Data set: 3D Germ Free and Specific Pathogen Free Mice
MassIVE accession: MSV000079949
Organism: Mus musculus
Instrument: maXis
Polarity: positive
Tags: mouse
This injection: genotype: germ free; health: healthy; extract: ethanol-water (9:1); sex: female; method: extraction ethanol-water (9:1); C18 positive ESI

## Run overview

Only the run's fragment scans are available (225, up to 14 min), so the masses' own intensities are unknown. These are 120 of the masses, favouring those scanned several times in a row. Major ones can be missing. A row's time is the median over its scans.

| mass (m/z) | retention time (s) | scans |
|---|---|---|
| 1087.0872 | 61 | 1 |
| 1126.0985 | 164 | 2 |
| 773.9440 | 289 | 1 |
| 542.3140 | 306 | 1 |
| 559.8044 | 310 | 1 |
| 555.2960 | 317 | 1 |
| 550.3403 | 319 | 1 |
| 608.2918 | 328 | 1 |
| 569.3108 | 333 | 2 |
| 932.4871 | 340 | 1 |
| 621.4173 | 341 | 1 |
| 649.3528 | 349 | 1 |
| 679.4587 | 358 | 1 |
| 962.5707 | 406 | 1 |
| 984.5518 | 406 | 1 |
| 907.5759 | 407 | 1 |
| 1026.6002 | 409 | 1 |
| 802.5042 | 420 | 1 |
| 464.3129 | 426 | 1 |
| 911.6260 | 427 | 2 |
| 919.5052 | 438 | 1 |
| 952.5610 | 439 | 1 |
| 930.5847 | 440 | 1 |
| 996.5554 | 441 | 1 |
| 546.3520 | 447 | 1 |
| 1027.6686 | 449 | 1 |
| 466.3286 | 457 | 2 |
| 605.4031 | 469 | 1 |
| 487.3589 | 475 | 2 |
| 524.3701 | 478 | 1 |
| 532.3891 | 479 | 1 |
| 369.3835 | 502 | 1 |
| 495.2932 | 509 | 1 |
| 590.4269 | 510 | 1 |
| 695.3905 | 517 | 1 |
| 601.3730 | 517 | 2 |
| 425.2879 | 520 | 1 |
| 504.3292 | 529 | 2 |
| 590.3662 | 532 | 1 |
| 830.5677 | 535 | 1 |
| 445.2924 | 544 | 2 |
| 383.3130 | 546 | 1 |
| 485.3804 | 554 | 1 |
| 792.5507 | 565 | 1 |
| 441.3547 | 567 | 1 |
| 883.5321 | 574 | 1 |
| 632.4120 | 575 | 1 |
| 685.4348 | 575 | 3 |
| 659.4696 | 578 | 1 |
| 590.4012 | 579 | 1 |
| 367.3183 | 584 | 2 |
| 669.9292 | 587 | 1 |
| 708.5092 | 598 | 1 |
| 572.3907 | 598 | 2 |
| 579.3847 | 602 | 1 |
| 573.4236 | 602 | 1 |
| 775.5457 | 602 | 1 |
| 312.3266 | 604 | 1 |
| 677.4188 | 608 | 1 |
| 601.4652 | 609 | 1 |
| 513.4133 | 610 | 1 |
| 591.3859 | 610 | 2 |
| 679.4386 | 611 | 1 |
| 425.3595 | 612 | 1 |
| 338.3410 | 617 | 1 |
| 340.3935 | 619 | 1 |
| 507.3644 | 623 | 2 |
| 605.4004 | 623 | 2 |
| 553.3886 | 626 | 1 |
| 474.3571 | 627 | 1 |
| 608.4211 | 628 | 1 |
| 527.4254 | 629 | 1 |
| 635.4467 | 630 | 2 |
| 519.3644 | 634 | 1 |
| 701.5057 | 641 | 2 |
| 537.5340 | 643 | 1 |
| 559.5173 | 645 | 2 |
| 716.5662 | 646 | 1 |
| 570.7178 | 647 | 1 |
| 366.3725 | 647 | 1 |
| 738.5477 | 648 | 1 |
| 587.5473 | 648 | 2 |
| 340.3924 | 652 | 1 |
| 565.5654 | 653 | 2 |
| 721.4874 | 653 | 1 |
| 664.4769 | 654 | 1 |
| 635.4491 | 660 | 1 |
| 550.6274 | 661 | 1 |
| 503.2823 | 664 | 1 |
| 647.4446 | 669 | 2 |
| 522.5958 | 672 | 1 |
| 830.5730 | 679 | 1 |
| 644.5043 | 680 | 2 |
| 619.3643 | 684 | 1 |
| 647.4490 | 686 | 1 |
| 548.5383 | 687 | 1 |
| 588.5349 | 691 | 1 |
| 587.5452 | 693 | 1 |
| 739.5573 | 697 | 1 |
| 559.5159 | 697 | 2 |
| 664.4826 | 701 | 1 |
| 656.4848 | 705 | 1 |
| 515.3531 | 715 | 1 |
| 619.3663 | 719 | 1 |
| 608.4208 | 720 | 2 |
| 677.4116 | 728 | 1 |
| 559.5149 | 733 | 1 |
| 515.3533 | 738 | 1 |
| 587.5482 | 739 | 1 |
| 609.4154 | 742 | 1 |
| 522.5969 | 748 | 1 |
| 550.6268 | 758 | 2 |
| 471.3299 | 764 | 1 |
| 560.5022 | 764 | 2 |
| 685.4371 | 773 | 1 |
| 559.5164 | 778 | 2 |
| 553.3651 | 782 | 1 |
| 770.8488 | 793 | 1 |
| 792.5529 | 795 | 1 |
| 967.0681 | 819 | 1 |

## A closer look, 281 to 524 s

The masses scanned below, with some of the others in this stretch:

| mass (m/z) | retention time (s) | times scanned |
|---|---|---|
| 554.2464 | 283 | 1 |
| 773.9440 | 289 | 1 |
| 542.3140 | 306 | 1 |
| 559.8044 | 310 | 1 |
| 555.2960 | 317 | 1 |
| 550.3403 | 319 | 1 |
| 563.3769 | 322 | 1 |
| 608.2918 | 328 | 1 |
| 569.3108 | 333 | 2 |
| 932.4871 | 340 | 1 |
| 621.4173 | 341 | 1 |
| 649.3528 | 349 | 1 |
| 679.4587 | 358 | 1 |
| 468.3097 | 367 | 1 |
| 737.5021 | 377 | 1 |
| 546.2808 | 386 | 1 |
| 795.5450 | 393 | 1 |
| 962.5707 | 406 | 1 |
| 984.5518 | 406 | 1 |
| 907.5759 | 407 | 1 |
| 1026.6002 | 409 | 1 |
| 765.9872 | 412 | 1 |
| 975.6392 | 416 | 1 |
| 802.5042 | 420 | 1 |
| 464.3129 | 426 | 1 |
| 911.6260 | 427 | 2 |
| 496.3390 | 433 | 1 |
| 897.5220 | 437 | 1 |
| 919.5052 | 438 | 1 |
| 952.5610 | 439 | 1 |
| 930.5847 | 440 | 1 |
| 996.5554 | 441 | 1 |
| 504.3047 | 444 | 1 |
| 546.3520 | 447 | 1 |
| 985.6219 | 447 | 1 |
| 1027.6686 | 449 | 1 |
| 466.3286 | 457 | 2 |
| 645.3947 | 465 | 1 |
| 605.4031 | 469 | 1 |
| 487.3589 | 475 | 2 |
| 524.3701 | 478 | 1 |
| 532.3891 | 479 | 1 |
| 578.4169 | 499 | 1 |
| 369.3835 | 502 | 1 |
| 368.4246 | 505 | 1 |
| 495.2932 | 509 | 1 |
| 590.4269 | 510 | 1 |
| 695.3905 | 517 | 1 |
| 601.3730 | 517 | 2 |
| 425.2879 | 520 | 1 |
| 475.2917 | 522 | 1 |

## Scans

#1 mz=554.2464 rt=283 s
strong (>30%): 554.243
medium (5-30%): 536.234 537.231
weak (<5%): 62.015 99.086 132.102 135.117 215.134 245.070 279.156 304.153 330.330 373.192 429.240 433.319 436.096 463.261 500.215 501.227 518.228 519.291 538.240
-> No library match. No confident formula. Mass differences fit H2O to 536.234, 2 H2O to 518.228, 3 H2O to 500.215. By mass alone: 135.117 C10H15+, 132.102 C6H14NO2+.

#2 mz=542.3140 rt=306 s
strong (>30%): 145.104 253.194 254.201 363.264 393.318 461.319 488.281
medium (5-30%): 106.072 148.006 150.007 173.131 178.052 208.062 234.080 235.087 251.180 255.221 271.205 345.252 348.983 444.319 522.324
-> Ion formula C28H48NO7S+; adduct and structure open.
Chance of each structure for C28H47NO7S [M+H]+:
CC1(CCC(=O)NCCS(=O)(=O)O)CCCC23C(O)CC4C(C(O)CC5CC(O)CCC54C)C2CCC13, p=0.04
CC(CCC(=O)NC1(CS(=O)(=O)O)CC1)C1CCC2C3C(O)CC4CC(O)CCC4(C)C3CC(O)C12C, p=0.04
CC(CCC(=O)N1CCC(S(=O)(=O)O)C1)C1CCC2C3C(O)CC4CC(O)CCC4(C)C3CC(O)C12C, p=0.03
not listed, p=0.89
Fragment ions:
148.006: C4H6NO3S+
208.062: C10H10NO4+
234.080: C9H16NO4S+
251.180: C19H23+
253.194: C19H25+
271.205: C19H27O+
393.318: C25H45OS+
488.281: C28H42NO4S+

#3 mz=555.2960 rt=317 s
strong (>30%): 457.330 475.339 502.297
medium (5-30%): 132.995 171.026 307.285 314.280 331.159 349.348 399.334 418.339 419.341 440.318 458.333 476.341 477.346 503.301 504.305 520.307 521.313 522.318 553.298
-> Ion C27H48NaO8S+, likely [M+Na]+ of C27H48O8S; structure open.
Fragment ions:
132.995: C4H5O3S+
331.159: C16H27O5S+
349.348: C24H45O+
457.330: C27H46NaO4+
475.339: C27H48NaO5+
502.297: C26H46O7S+•

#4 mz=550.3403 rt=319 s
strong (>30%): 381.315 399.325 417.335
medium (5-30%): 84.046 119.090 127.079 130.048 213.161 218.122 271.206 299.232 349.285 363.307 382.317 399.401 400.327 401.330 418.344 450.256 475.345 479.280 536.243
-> Appears at about the same time as scan 3, and together they fit one molecule, C27H48O8S, as [M+Na]+ there and [M+NH4]+ here. So this ion is probably C27H52NO8S+.

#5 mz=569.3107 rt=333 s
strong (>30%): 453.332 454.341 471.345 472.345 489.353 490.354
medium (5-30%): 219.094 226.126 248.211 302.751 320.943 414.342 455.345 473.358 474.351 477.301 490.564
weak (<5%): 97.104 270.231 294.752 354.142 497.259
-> Ion C28H50NaO8S+, likely [M+Na]+ of C28H50O8S; structure open.

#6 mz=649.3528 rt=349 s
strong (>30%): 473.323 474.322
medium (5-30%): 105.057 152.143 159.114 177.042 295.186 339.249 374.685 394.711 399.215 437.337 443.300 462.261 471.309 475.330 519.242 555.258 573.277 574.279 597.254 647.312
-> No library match. No confident formula. Mass differences fit C6H8O6 to 473.323. By mass alone: 152.143 C10H18N+.

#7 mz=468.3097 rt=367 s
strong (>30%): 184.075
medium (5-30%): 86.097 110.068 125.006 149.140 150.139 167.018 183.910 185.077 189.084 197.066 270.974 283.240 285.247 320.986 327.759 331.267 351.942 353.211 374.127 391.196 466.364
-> Tentative composition C22H47NO7P+.

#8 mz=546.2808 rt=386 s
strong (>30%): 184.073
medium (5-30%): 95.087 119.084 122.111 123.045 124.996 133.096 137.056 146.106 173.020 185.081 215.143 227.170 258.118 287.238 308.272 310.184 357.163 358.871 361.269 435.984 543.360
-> Tentative composition C26H45NO9P+. This scan alone may not settle the call.

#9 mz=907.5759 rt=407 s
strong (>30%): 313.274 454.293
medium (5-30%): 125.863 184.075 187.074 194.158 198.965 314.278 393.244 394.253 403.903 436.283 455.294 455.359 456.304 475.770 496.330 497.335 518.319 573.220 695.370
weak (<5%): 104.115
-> Tentative composition C42H89N2O14P2+.
Fragment ions:
184.075: C12H10NO+
187.074: C12H11O2+
198.965: C3H4O8P+
313.274: C19H37O3+
394.253: C29H32N+
573.220: C18H43N2O14P2+

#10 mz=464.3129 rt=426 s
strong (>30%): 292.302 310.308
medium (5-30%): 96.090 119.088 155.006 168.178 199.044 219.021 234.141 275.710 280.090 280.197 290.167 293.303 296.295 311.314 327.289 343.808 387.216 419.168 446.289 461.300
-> Ion formula C23H47NO6P+; adduct and structure open.

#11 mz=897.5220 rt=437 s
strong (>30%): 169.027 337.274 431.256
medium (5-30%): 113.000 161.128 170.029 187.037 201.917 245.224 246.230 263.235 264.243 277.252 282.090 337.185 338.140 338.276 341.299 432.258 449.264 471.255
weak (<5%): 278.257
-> Tentative composition C44H83O14P2+. Another ion of the same compound would help confirm this.
Fragment ions:
113.000: CH6O4P+
169.027: C4H10O5P+
187.037: C4H12O6P+
277.252: C19H33O+
337.274: C21H37O3+
449.264: C22H42O7P+

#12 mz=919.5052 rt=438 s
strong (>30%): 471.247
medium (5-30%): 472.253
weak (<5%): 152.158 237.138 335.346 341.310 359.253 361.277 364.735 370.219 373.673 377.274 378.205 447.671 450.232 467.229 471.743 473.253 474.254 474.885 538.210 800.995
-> Tentative composition C44H82NaO14P2+. Another ion of the same compound would help confirm this.

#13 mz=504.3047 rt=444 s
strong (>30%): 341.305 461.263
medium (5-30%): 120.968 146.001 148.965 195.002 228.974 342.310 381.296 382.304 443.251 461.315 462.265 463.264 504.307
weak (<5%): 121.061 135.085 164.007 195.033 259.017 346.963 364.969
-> [M+Na]+ of C23H48NO7P. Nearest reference: LPE 18:0; the fit is partial.
Fragment ions:
120.968: C2H2O4P+
146.001: C4H5NO3P+
164.007: C2H8NNaO4P+
195.002: C3H9NaO6P+
341.305: C21H41O3+
381.296: C21H42NaO4+
443.251: C21H41NaO6P+
461.263: C21H43NaO7P+
504.307: C23H48NNaO7P+ (precursor)

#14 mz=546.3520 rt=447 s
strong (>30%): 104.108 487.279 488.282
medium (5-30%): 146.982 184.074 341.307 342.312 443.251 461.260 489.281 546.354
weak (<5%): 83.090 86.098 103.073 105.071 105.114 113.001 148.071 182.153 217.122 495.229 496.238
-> A weak lead: LPC 18:0, C26H54NO7P, [M+Na]+.
Fragment ions:
104.108: C5H14NO+
146.982: C2H5NaO4P+
217.122: C14H17O2+
341.307: C21H41O3+
443.251: C21H41NaO6P+
487.279: C23H45NaO7P+
546.354: C26H54NNaO7P+ (precursor)

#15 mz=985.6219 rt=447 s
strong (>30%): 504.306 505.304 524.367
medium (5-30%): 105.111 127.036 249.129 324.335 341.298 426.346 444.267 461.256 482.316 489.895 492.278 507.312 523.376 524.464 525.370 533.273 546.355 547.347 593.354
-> Elutes with scan 13, and together they fit one molecule, C23H48NO7P, as [M+Na]+ there and [2M+Na]+ here. So this ion is probably C46H96N2NaO14P2+.
Fragment ions:
127.036: C4H8NaO3+

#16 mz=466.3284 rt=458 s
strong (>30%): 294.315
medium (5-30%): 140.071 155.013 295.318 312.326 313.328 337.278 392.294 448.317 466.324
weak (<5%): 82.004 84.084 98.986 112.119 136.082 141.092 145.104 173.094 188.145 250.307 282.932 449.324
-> Ion C23H49NO6P+, likely [M+H]+ of C23H48NO6P; structure open.
Chance of each structure for C23H48NO6P [M+H]+:
CCCCCCCCC=CCCCCCCCCNCCOP(=O)(O)OCC(O)CO (in silico), p=0.09
not listed, p=0.91
Fragment ions:
140.071: C7H10NO2+
188.145: C13H18N+
294.315: C20H40N+
312.326: C20H42NO+
392.294: C20H43NO4P+
448.317: C23H47NO5P+

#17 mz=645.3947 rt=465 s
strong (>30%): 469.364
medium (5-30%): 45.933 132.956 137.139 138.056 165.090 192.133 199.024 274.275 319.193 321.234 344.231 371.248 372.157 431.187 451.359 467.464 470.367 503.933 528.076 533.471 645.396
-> Tentative composition C35H58NaO9+. This scan alone may not settle the call.
Fragment ions:
199.024: C8H7O6+
451.359: C31H47O2+
469.364: C29H50NaO3+
645.396: C35H58NaO9+ (precursor)

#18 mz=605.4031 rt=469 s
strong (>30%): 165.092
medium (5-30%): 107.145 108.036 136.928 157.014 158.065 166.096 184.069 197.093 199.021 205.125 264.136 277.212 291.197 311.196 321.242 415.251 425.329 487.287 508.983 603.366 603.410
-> Tentative composition C35H57O8+. This scan alone may not settle the call.
Fragment ions:
165.092: C10H13O2+
291.197: C18H27O3+
321.242: C20H33O3+

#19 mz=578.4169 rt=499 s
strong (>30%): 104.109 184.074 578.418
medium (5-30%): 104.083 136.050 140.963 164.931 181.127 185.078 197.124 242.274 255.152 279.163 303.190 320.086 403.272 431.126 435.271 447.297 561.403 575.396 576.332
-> Likely the lipid LPC 22:1 (C30H60NO7P, [M+H]+).
Fragment ions:
184.074: C5H15NO4P+
578.418: C30H61NO7P+ (precursor)

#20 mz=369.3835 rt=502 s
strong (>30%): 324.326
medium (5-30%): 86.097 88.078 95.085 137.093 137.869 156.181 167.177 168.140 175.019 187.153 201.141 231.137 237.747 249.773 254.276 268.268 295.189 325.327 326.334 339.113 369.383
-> Ion C23H49N2O+, likely [M+H]+ of C23H48N2O; structure open.
Chance of each structure for C23H48N2O [M+H]+:
Stearamidopropyl dimethylamine, CCCCCCCCCCCCCCCCCC(=O)NCCCN(C)C, p=0.46
N-[3-(dimethylamino)propyl]-16-methylheptadecanamide, CC(C)CCCCCCCCCCCCCCC(=O)NCCCN(C)C, p=0.14
N-[1-(dimethylamino)propan-2-yl]octadecanamide, CCCCCCCCCCCCCCCCCC(=O)NC(C)CN(C)C, p=0.06
not listed, p=0.34
Fragment ions:
86.097: C5H12N+
95.085: C7H11+
324.326: C21H42NO+
369.383: C23H49N2O+ (precursor)

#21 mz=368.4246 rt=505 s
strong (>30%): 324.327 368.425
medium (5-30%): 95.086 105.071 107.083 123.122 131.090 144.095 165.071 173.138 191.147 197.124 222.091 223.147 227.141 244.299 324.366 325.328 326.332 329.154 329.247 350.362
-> Tentative composition C25H54N+. Some main peaks are unassigned, so the spectrum may be mixed.

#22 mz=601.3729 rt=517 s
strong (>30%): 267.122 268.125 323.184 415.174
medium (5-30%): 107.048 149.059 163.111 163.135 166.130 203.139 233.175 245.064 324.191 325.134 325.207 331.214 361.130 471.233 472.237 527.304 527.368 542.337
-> Ion C35H53O8+, likely [M+H]+ of C35H52O8; structure open. This scan alone may not settle the call.
Fragment ions:
107.048: C7H7O+
149.059: C9H9O2+
163.111: C11H15O+
233.175: C12H25O4+
267.122: C14H19O5+
323.184: C18H27O5+
324.191: C18H28O5+•
361.130: C19H21O7+
415.174: C23H27O7+

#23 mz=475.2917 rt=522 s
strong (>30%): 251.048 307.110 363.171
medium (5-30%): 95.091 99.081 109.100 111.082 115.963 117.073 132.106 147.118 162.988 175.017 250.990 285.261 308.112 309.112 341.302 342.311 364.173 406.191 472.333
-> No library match. No confident formula. By mass alone: 147.118 C11H15+, 109.100 C8H13+.

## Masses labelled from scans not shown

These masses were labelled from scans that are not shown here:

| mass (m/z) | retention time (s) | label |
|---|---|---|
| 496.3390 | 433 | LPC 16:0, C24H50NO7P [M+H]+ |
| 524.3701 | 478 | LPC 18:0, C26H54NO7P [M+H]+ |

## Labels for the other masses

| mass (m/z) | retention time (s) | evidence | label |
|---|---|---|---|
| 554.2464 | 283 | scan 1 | no label |
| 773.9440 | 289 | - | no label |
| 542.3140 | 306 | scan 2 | C28H48NO7S+ |
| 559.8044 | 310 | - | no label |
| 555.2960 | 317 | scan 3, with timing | probably [M+Na]+ of the molecule that gives 550.3403 (C27H48O8S) |
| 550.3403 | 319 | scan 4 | probably C27H48O8S [M+NH4]+ |
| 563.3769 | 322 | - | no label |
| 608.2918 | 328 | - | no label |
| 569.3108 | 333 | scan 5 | probably C28H50O8S [M+Na]+ |
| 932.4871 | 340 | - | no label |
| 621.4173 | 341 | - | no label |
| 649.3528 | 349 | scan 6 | no label |
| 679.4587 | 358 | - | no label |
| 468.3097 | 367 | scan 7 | tentatively C22H47NO7P+ |
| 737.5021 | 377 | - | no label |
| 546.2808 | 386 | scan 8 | tentatively C26H45NO9P+ |
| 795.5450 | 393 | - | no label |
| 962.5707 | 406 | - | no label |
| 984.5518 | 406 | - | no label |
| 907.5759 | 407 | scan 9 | tentatively C42H89N2O14P2+ |
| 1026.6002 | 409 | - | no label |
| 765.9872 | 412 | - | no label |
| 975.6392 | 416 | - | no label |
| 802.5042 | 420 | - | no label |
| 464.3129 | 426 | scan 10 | probably C23H47NO6P+ |
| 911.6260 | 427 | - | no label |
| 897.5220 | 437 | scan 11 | tentatively C44H83O14P2+ |
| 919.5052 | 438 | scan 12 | tentatively C44H82NaO14P2+ |
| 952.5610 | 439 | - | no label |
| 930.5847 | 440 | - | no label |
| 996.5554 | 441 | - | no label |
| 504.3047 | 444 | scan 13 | tentatively LPE 18:0 or an isomer, C23H48NO7P [M+Na]+ |
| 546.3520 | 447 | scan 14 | tentatively LPC 18:0, C26H54NO7P [M+Na]+ |
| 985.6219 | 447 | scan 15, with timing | probably [2M+Na]+ of the molecule that gives 504.3047 (tentatively LPE 18:0 or an isomer) |
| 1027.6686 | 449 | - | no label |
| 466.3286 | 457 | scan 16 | probably C23H48NO6P [M+H]+ |
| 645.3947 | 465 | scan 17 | tentatively C35H58NaO9+ |
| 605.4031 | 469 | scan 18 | tentatively C35H57O8+ |
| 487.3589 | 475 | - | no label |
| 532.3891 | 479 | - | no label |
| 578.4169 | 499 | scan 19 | likely LPC 22:1, C30H60NO7P [M+H]+ |
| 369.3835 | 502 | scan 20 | probably C23H48N2O [M+H]+ |
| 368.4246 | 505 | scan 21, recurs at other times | tentatively C25H54N+ (the spectrum may be mixed) (perhaps background, or a peak's tail) |
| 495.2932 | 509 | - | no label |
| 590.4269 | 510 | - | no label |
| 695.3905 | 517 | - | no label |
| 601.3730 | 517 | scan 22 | probably C35H52O8 [M+H]+ |
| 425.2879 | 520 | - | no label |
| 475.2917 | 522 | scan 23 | no label |

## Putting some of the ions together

- At 319 s, 2 masses probably come from one molecule, C27H48O8S: 550.3403 [M+NH4]+ and 555.2960 [M+Na]+.
- At 444 s, 2 masses probably come from one molecule, tentatively LPE 18:0 or an isomer (C23H48NO7P): 504.3047 [M+Na]+ and 985.6219 [2M+Na]+.